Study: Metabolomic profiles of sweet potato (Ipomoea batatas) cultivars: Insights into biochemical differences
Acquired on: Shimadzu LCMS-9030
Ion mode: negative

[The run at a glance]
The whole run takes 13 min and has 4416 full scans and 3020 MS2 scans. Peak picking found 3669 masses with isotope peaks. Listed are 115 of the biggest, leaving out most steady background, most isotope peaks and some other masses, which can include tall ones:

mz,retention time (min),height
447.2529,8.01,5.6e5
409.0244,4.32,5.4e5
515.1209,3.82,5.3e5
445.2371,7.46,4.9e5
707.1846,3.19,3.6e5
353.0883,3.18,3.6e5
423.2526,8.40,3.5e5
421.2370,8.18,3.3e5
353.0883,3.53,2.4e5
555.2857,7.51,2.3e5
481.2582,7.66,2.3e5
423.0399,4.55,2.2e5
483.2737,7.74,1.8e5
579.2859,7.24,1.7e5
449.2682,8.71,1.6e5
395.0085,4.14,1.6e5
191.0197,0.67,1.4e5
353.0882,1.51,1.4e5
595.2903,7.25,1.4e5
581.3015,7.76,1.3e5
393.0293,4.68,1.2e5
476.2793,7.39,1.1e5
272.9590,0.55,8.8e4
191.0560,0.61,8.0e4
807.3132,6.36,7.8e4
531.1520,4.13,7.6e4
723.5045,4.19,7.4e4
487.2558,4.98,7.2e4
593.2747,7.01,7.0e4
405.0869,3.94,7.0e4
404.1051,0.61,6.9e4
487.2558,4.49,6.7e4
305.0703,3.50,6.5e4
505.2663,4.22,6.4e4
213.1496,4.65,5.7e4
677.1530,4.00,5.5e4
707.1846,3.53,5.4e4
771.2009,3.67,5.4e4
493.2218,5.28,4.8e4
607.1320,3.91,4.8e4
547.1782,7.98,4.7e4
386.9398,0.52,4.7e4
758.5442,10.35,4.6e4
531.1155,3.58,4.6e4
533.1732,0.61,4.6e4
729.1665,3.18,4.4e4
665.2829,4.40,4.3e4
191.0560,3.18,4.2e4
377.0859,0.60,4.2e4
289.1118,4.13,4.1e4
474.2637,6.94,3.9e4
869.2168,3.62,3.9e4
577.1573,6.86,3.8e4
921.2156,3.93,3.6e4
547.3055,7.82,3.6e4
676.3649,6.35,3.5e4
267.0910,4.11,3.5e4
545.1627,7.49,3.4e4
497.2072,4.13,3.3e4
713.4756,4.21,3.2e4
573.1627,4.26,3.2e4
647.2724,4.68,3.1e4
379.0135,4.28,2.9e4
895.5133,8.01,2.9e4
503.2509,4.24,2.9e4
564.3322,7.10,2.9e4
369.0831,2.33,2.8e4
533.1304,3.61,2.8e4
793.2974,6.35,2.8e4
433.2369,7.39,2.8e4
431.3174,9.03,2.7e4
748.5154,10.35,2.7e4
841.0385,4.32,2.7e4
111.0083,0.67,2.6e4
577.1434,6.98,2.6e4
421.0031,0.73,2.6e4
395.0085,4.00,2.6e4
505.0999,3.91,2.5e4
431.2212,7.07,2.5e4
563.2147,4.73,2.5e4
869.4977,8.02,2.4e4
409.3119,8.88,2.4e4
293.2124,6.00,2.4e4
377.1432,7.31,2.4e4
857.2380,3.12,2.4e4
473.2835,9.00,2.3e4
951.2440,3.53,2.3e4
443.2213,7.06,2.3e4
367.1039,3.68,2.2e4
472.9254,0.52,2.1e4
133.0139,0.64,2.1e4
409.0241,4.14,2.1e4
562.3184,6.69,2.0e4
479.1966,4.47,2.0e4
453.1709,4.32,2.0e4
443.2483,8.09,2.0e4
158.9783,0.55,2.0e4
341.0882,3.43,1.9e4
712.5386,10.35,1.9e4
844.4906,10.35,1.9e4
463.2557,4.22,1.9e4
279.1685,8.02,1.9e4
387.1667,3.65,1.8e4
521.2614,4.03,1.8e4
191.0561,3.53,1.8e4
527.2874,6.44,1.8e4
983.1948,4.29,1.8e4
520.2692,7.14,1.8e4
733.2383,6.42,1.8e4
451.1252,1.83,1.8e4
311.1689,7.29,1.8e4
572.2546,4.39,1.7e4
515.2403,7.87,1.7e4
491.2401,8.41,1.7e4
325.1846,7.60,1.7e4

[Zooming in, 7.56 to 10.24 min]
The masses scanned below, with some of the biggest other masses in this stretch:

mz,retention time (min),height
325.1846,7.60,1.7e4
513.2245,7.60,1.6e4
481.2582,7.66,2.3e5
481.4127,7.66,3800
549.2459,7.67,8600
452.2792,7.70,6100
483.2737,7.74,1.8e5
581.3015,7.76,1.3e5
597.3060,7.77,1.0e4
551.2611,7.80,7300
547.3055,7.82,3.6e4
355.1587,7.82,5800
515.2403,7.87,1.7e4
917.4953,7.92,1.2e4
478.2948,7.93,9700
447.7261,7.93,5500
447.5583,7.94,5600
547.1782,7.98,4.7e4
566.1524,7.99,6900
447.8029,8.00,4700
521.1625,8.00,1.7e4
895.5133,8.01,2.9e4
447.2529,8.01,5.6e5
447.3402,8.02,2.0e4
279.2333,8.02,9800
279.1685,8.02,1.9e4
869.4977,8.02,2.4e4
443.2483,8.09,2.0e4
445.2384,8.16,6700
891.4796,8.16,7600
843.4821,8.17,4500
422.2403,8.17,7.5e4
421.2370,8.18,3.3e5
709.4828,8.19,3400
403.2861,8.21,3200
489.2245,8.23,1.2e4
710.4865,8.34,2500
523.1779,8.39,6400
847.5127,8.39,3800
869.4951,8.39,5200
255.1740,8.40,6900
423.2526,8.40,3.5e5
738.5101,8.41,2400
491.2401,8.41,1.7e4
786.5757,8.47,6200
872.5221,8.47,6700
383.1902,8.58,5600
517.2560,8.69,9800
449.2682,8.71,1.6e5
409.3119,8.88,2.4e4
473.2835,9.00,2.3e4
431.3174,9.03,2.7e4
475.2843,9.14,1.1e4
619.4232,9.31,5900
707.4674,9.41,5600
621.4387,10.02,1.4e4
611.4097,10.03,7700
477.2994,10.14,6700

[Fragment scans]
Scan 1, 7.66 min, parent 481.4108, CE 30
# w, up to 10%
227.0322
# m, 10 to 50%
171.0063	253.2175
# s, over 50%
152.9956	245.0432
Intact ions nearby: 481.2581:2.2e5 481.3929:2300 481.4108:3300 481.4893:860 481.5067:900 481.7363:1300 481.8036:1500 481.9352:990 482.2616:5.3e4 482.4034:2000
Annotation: Reads as multiply charged ion. Another ion of the same compound would help confirm this. The spectrum may be mixed.

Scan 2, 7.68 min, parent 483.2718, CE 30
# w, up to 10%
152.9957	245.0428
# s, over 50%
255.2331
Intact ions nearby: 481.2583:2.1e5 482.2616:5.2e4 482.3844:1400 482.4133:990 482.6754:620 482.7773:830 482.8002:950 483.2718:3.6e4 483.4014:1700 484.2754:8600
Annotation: Level 3: LPG 16:0 | C22H45O9P | [M-H]-. The spectrum gives chain length, not branching or attachment site.
Peaks:
- 255.2331 C16H31O2-
- 152.9957 C3H6O5P-

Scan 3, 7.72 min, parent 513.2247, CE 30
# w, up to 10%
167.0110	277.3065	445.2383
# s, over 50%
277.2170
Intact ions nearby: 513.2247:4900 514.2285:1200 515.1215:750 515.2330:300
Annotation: Ion C23H39NaO9P-, likely [M-H+HCOONa]- of C22H39O7P; structure open. Class: Glycerophospholipids. Another ion of the same compound would help confirm this.
Peaks:
- 277.2170 C18H29O2-

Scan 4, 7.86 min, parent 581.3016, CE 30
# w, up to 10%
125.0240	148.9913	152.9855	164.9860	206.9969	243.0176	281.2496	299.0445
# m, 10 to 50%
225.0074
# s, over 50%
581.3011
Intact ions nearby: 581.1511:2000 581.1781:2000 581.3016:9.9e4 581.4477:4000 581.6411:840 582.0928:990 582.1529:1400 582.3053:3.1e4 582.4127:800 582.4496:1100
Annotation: Ion formula C27H49O11S-; adduct and structure open.
Peaks:
- 581.3011 precursor
- 299.0445 C9H15O9S-
- 243.0176 C6H11O8S-
- 225.0074 C6H9O7S-
- 206.9969 C6H7O6S-
- 164.9860 C4H5O5S-
- 152.9855 C3H5O5S-
- 148.9913 C4H5O4S-
- 125.0240 C6H5O3-

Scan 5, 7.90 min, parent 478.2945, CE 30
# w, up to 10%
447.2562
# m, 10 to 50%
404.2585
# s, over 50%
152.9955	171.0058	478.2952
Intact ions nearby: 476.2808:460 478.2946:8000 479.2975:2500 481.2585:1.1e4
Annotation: Ion formula C23H45NO7P-; adduct and structure open. Class: Glycerophospholipids.
Peaks:
- 478.2952 precursor
- 171.0058 C3H8O6P-
- 152.9955 C3H6O5P-

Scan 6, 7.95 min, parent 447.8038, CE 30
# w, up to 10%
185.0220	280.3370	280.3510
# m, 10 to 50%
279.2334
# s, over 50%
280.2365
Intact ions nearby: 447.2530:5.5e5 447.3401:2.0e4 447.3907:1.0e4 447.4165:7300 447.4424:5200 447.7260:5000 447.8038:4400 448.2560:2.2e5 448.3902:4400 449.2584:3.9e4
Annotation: Reads as multiply charged ion. Another ion of the same compound would help confirm this. The spectrum may be mixed.

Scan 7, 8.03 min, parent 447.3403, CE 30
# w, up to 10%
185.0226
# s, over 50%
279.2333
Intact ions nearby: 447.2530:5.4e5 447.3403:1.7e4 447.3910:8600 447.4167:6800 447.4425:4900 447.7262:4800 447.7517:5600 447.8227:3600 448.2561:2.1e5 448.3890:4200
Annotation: Ranked ion formulas (unconfirmed): C28H48O2P-, score 0.15. The spectrum may be mixed.

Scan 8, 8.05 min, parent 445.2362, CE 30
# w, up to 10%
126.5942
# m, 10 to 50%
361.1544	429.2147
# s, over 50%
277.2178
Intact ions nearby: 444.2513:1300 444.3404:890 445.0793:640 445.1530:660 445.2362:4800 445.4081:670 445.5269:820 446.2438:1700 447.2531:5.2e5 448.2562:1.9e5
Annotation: Tentative composition C20H39NaO7P-. Another ion of the same compound would help confirm this. The spectrum may be mixed.
Peaks:
- 277.2178 C18H29O2-

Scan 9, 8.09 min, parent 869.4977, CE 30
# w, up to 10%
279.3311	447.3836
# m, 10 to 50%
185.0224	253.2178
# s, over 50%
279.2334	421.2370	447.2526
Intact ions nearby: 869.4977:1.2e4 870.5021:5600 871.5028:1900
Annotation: Tentative composition C43H79ClO13P-. Another ion of the same compound would help confirm this.
Peaks:
- 279.2334 C18H31O2-
- 253.2178 C16H29O2-

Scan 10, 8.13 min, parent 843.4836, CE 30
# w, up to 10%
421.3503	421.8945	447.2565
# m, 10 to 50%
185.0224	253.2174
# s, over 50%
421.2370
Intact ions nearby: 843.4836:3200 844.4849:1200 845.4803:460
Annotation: Tentative composition C40H77O14P2-. Class: Glycerophospholipids. Another ion of the same compound would help confirm this.
Peaks:
- 253.2174 C16H29O2-
- 185.0224 C4H10O6P-

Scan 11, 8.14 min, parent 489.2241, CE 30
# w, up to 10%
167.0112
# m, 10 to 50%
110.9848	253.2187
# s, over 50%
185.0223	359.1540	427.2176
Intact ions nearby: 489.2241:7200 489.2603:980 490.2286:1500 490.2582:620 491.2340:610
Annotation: Tentative composition C21H39NaO9P-. Another ion of the same compound would help confirm this. Much of the strong signal is not assigned to this ion.

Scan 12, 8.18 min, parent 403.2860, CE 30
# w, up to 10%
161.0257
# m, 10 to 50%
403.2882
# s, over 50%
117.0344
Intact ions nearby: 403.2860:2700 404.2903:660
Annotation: Ion C25H39O4-, likely [M-H]- of C25H40O4; structure open. Class: Benzene and substituted derivatives.
Structure candidates for C25H40O4 [M-H]-, most likely first:
- bis(2-ethylhexyl) 2-phenylpropanedioate, CCCCC(CC)COC(=O)C(C(=O)OCC(CC)CCCC)c1ccccc1: 0.16
- hexadecyl 3-(3,4-dihydroxyphenyl)prop-2-enoate, CCCCCCCCCCCCCCCCOC(=O)C=Cc1ccc(O)c(O)c1: 0.11
- bis(2-ethylhexyl) cyclohepta-1,3,6-triene-1,2-dicarboxylate, CCCCC(CC)COC(=O)C1=C(C(=O)OCC(CC)CCCC)C=CCC=C1: 0.04
- something else: 0.69
Peaks:
- 403.2882 precursor
- 117.0344 C8H5O-

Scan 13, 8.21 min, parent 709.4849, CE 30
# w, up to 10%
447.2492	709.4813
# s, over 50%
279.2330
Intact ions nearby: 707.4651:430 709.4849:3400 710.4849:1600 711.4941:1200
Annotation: Ion C40H70O8P-, likely [M-H]- of C40H71O8P; structure open. Class: Glycerophospholipids.
Structure candidates for C40H71O8P [M-H]-, most likely first:
- CCC=CCC=CCC=CCCCCCCCC(=O)OC(COC(=O)CCCCCCCC=CCCCCCCCC)COP(=O)(O)OC: 0.25
- CCC=CCC=CCC=CCCCCCCCCCC(=O)OC(COC(=O)CCCCCCCC=CCCCCCC)COP(=O)(O)OC: 0.07
- CCCCC=CCC=CCCCCCCCC(=O)OCC(COP(=O)(O)OCC)OC(=O)CCCCCCCC=CCC=CCCCCC: 0.06
- CCCC=CCC=CCCCCCCCC(=O)OCC(COP(=O)(O)OCCC)OC(=O)CCCCCCCC=CCC=CCCCCC: 0.04
- something else: 0.58
Peaks:
- 709.4813 precursor
- 447.2492 C22H40O7P-
- 279.2330 C18H31O2-

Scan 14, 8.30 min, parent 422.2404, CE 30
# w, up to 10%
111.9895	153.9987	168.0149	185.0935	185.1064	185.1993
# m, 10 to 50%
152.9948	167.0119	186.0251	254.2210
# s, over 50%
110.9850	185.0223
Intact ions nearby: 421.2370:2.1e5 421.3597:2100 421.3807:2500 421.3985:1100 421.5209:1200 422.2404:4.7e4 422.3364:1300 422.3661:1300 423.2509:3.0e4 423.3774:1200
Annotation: Ion C20H38O7P-, likely [M-H]- of C20H39O7P; structure open. Class: Glycerophospholipids. What was isolated is the M+1 isotope of that ion.

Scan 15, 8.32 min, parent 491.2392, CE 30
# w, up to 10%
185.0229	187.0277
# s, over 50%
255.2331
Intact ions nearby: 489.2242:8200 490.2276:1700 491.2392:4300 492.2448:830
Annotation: Ion C21H41NaO9P-, likely [M-H+HCOONa]- of C20H41O7P; structure open. Another ion of the same compound would help confirm this.
Peaks:
- 255.2331 C16H31O2-

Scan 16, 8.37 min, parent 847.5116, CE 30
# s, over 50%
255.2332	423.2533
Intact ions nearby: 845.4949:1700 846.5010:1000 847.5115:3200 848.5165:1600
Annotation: Elutes with scan 15, and the two masses fit one molecule, C20H41O7P, as [M-H+HCOONa]- there and [2M-H]- here. That would make the ion C40H81O14P2-.
Peaks:
- 423.2533 C27H35O4-
- 255.2332 C16H31O2-

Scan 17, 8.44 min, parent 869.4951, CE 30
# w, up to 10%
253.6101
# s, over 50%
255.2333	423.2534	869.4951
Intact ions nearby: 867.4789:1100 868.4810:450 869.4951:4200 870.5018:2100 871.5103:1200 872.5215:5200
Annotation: Appears at about the same time as scan 15, and together they fit one molecule, C20H41O7P, as [M-H+HCOONa]- there and [2M+Na-2H]- here. Without that clue: A weak lead: PI 34:2, C43H79O13P, [M+Cl]-. Another ion of the same compound would help confirm this.
Peaks:
- 869.4951 precursor
- 423.2534 C27H35O4-
- 255.2333 C16H31O2-

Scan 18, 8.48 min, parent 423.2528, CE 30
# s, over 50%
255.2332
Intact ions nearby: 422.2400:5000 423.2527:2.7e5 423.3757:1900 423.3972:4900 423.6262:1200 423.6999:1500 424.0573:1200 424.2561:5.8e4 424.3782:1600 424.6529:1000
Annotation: Comes out with scan 15, and together they fit one molecule, C20H41O7P, as [M-H+HCOONa]- there and [M-H]- here. That would make the ion C20H40O7P-.
Structure candidates for C20H41O7P [M-H]-, most likely first:
- CCCCCCCCCCCCCCCC(=O)OCC(O)COP(=O)(O)OC: 0.46
- CCCCCCCCCCCCCCCC(=O)OC(CO)COP(=O)(O)OC (in silico): 0.04
- something else: 0.50
Peaks:
- 255.2332 C16H31O2-

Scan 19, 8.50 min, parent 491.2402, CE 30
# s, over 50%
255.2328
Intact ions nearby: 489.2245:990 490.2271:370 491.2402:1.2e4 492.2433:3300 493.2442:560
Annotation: Ion formula C21H41NaO9P-; adduct and structure open. Class: Glycerophospholipids. Another ion of the same compound would help confirm this.
Peaks:
- 255.2328 C16H31O2-

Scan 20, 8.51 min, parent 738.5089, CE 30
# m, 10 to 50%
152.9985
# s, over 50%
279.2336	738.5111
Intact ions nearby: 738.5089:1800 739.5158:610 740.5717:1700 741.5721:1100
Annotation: Ion C41H73NO8P-, likely [M-H]- of C41H74NO8P; structure open.
Peaks:
- 738.5111 precursor
- 279.2336 C18H31O2-

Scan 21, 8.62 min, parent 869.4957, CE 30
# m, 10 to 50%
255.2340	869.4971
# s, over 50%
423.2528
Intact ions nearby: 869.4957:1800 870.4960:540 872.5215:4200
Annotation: This mass peaks at the same time as that of scan 15, and together they fit one molecule, C20H41O7P, as [M-H+HCOONa]- there and [2M+Na-2H]- here. Without that clue: Probably PI 34:2, C43H79O13P, as [M+Cl]-. Another ion of the same compound would help confirm this.

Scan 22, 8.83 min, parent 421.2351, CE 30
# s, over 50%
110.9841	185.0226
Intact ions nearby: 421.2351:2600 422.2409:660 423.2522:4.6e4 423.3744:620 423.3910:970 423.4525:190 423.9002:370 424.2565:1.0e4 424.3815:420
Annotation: Ion C20H38O7P-, likely [M-H]- of C20H39O7P; structure open. Class: Glycerophospholipids.
Structure candidates for C20H39O7P [M-H]-, most likely first:
- CCCCCCC=CCCCCCCCC(=O)OCC(O)COP(=O)(O)OC (in silico): 0.14
- something else: 0.86
Peaks:
- 185.0226 C4H10O6P-
- 110.9841 CH4O4P-

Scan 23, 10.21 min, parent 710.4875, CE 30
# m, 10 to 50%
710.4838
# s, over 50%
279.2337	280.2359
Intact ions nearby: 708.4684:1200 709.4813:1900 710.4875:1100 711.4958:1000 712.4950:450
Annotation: [M-H]- of C40H71O8P; probably CCCCCC=CCC=CCCCCCCCC(=O)OCC(COP(=O)(O)OC)OC(=O)CCCCCCCC=CCC=CCCCCC or a near isomer. What was isolated is the M+1 isotope of that ion.

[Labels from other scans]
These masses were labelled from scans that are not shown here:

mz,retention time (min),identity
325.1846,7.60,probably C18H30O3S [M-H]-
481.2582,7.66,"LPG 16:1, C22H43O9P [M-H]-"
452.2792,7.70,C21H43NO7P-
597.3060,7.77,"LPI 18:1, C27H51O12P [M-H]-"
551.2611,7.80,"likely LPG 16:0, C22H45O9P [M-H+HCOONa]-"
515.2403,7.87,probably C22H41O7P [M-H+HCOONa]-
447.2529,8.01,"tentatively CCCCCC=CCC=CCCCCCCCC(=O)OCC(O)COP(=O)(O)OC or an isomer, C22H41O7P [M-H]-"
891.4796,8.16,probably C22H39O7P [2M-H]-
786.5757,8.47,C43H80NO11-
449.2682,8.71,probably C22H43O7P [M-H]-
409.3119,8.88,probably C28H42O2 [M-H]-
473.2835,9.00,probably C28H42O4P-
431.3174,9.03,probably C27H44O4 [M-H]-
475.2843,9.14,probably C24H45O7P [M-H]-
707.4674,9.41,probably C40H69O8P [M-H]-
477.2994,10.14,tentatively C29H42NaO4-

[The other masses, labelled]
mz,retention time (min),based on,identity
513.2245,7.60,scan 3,probably C22H39O7P [M-H+HCOONa]-
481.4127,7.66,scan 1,probably a multiply charged ion
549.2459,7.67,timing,probably [M-H+HCOONa]- of the molecule that gives 481.2582 (LPG 16:1)
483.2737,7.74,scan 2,"LPG 16:0, C22H45O9P [M-H]-"
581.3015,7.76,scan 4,C27H49O11S-
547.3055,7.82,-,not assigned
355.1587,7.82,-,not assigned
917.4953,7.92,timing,probably [2M+Na-2H]- of the molecule that gives 447.2529 (tentatively CCCCCC=CCC=CCCCCCCCC(=O)OCC(O)COP(=O)(O)OC or an isomer)
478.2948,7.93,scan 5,C23H45NO7P-
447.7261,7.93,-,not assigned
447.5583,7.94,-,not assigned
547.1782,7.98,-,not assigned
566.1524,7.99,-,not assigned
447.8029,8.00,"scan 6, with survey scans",probably an isotope peak of 447.4666
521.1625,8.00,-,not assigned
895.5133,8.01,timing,probably [2M-H]- of the molecule that gives 447.2529 (tentatively CCCCCC=CCC=CCCCCCCCC(=O)OCC(O)COP(=O)(O)OC or an isomer)
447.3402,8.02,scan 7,not assigned
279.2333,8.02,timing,probably an in-source fragment of the molecule that gives 869.4977 (tentatively C43H79ClO13P-)
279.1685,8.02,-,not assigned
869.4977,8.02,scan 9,tentatively C43H79ClO13P-
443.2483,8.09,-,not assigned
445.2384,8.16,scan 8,tentatively C20H39NaO7P- (the spectrum may be mixed)
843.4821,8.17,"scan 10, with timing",probably [2M-H]- of the molecule that gives 421.2370 (C20H39O7P)
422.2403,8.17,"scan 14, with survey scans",probably an isotope peak of 421.2370
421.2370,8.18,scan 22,probably C20H39O7P [M-H]-
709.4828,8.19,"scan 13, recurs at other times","probably C40H71O8P [M-H]- (perhaps background, or a peak's tail)"
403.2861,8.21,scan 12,probably C25H40O4 [M-H]-
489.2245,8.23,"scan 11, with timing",probably [M-H+HCOONa]- of the molecule that gives 421.2370 (C20H39O7P)
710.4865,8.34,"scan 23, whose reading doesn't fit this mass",not assigned
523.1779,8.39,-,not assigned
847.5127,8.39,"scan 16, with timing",probably [2M-H]- of the molecule that gives 423.2526 (C20H41O7P)
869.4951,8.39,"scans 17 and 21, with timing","likely PI 34:2, C43H79O13P [M+Cl]-, though it may just be [2M+Na-2H]- of the molecule that gives 423.2526 (C20H41O7P)"
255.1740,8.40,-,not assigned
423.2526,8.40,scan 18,probably C20H41O7P [M-H]-
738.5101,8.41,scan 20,probably C41H74NO8P [M-H]-
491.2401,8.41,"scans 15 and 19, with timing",probably [M-H+HCOONa]- of the molecule that gives 423.2526 (C20H41O7P)
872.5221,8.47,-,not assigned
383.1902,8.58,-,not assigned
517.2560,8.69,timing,probably [M-H+HCOONa]- of the molecule that gives 449.2682 (C22H43O7P)
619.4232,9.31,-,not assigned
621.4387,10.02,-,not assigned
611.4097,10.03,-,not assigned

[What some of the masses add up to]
- At 7.66 min, 2 masses probably come from one molecule, LPG 16:1 (C22H43O9P): 481.2582 [M-H]- and 549.2459 [M-H+HCOONa]-.
- At 8.01 min, 3 masses probably come from one molecule, tentatively CCCCCC=CCC=CCCCCCCCC(=O)OCC(O)COP(=O)(O)OC or an isomer (C22H41O7P): 447.2529 [M-H]-, 895.5133 [2M-H]- and 917.4953 [2M+Na-2H]-.
- At 8.18 min, 3 masses probably come from one molecule, C20H39O7P: 421.2370 [M-H]-, 489.2245 [M-H+HCOONa]- and 843.4821 [2M-H]-.
- At 8.40 min, 3 masses probably come from one molecule, C20H41O7P: 423.2526 [M-H]-, 491.2401 [M-H+HCOONa]- and 847.5127 [2M-H]-.
- At 8.71 min, 2 masses probably come from one molecule, C22H43O7P: 449.2682 [M-H]- and 517.2560 [M-H+HCOONa]-.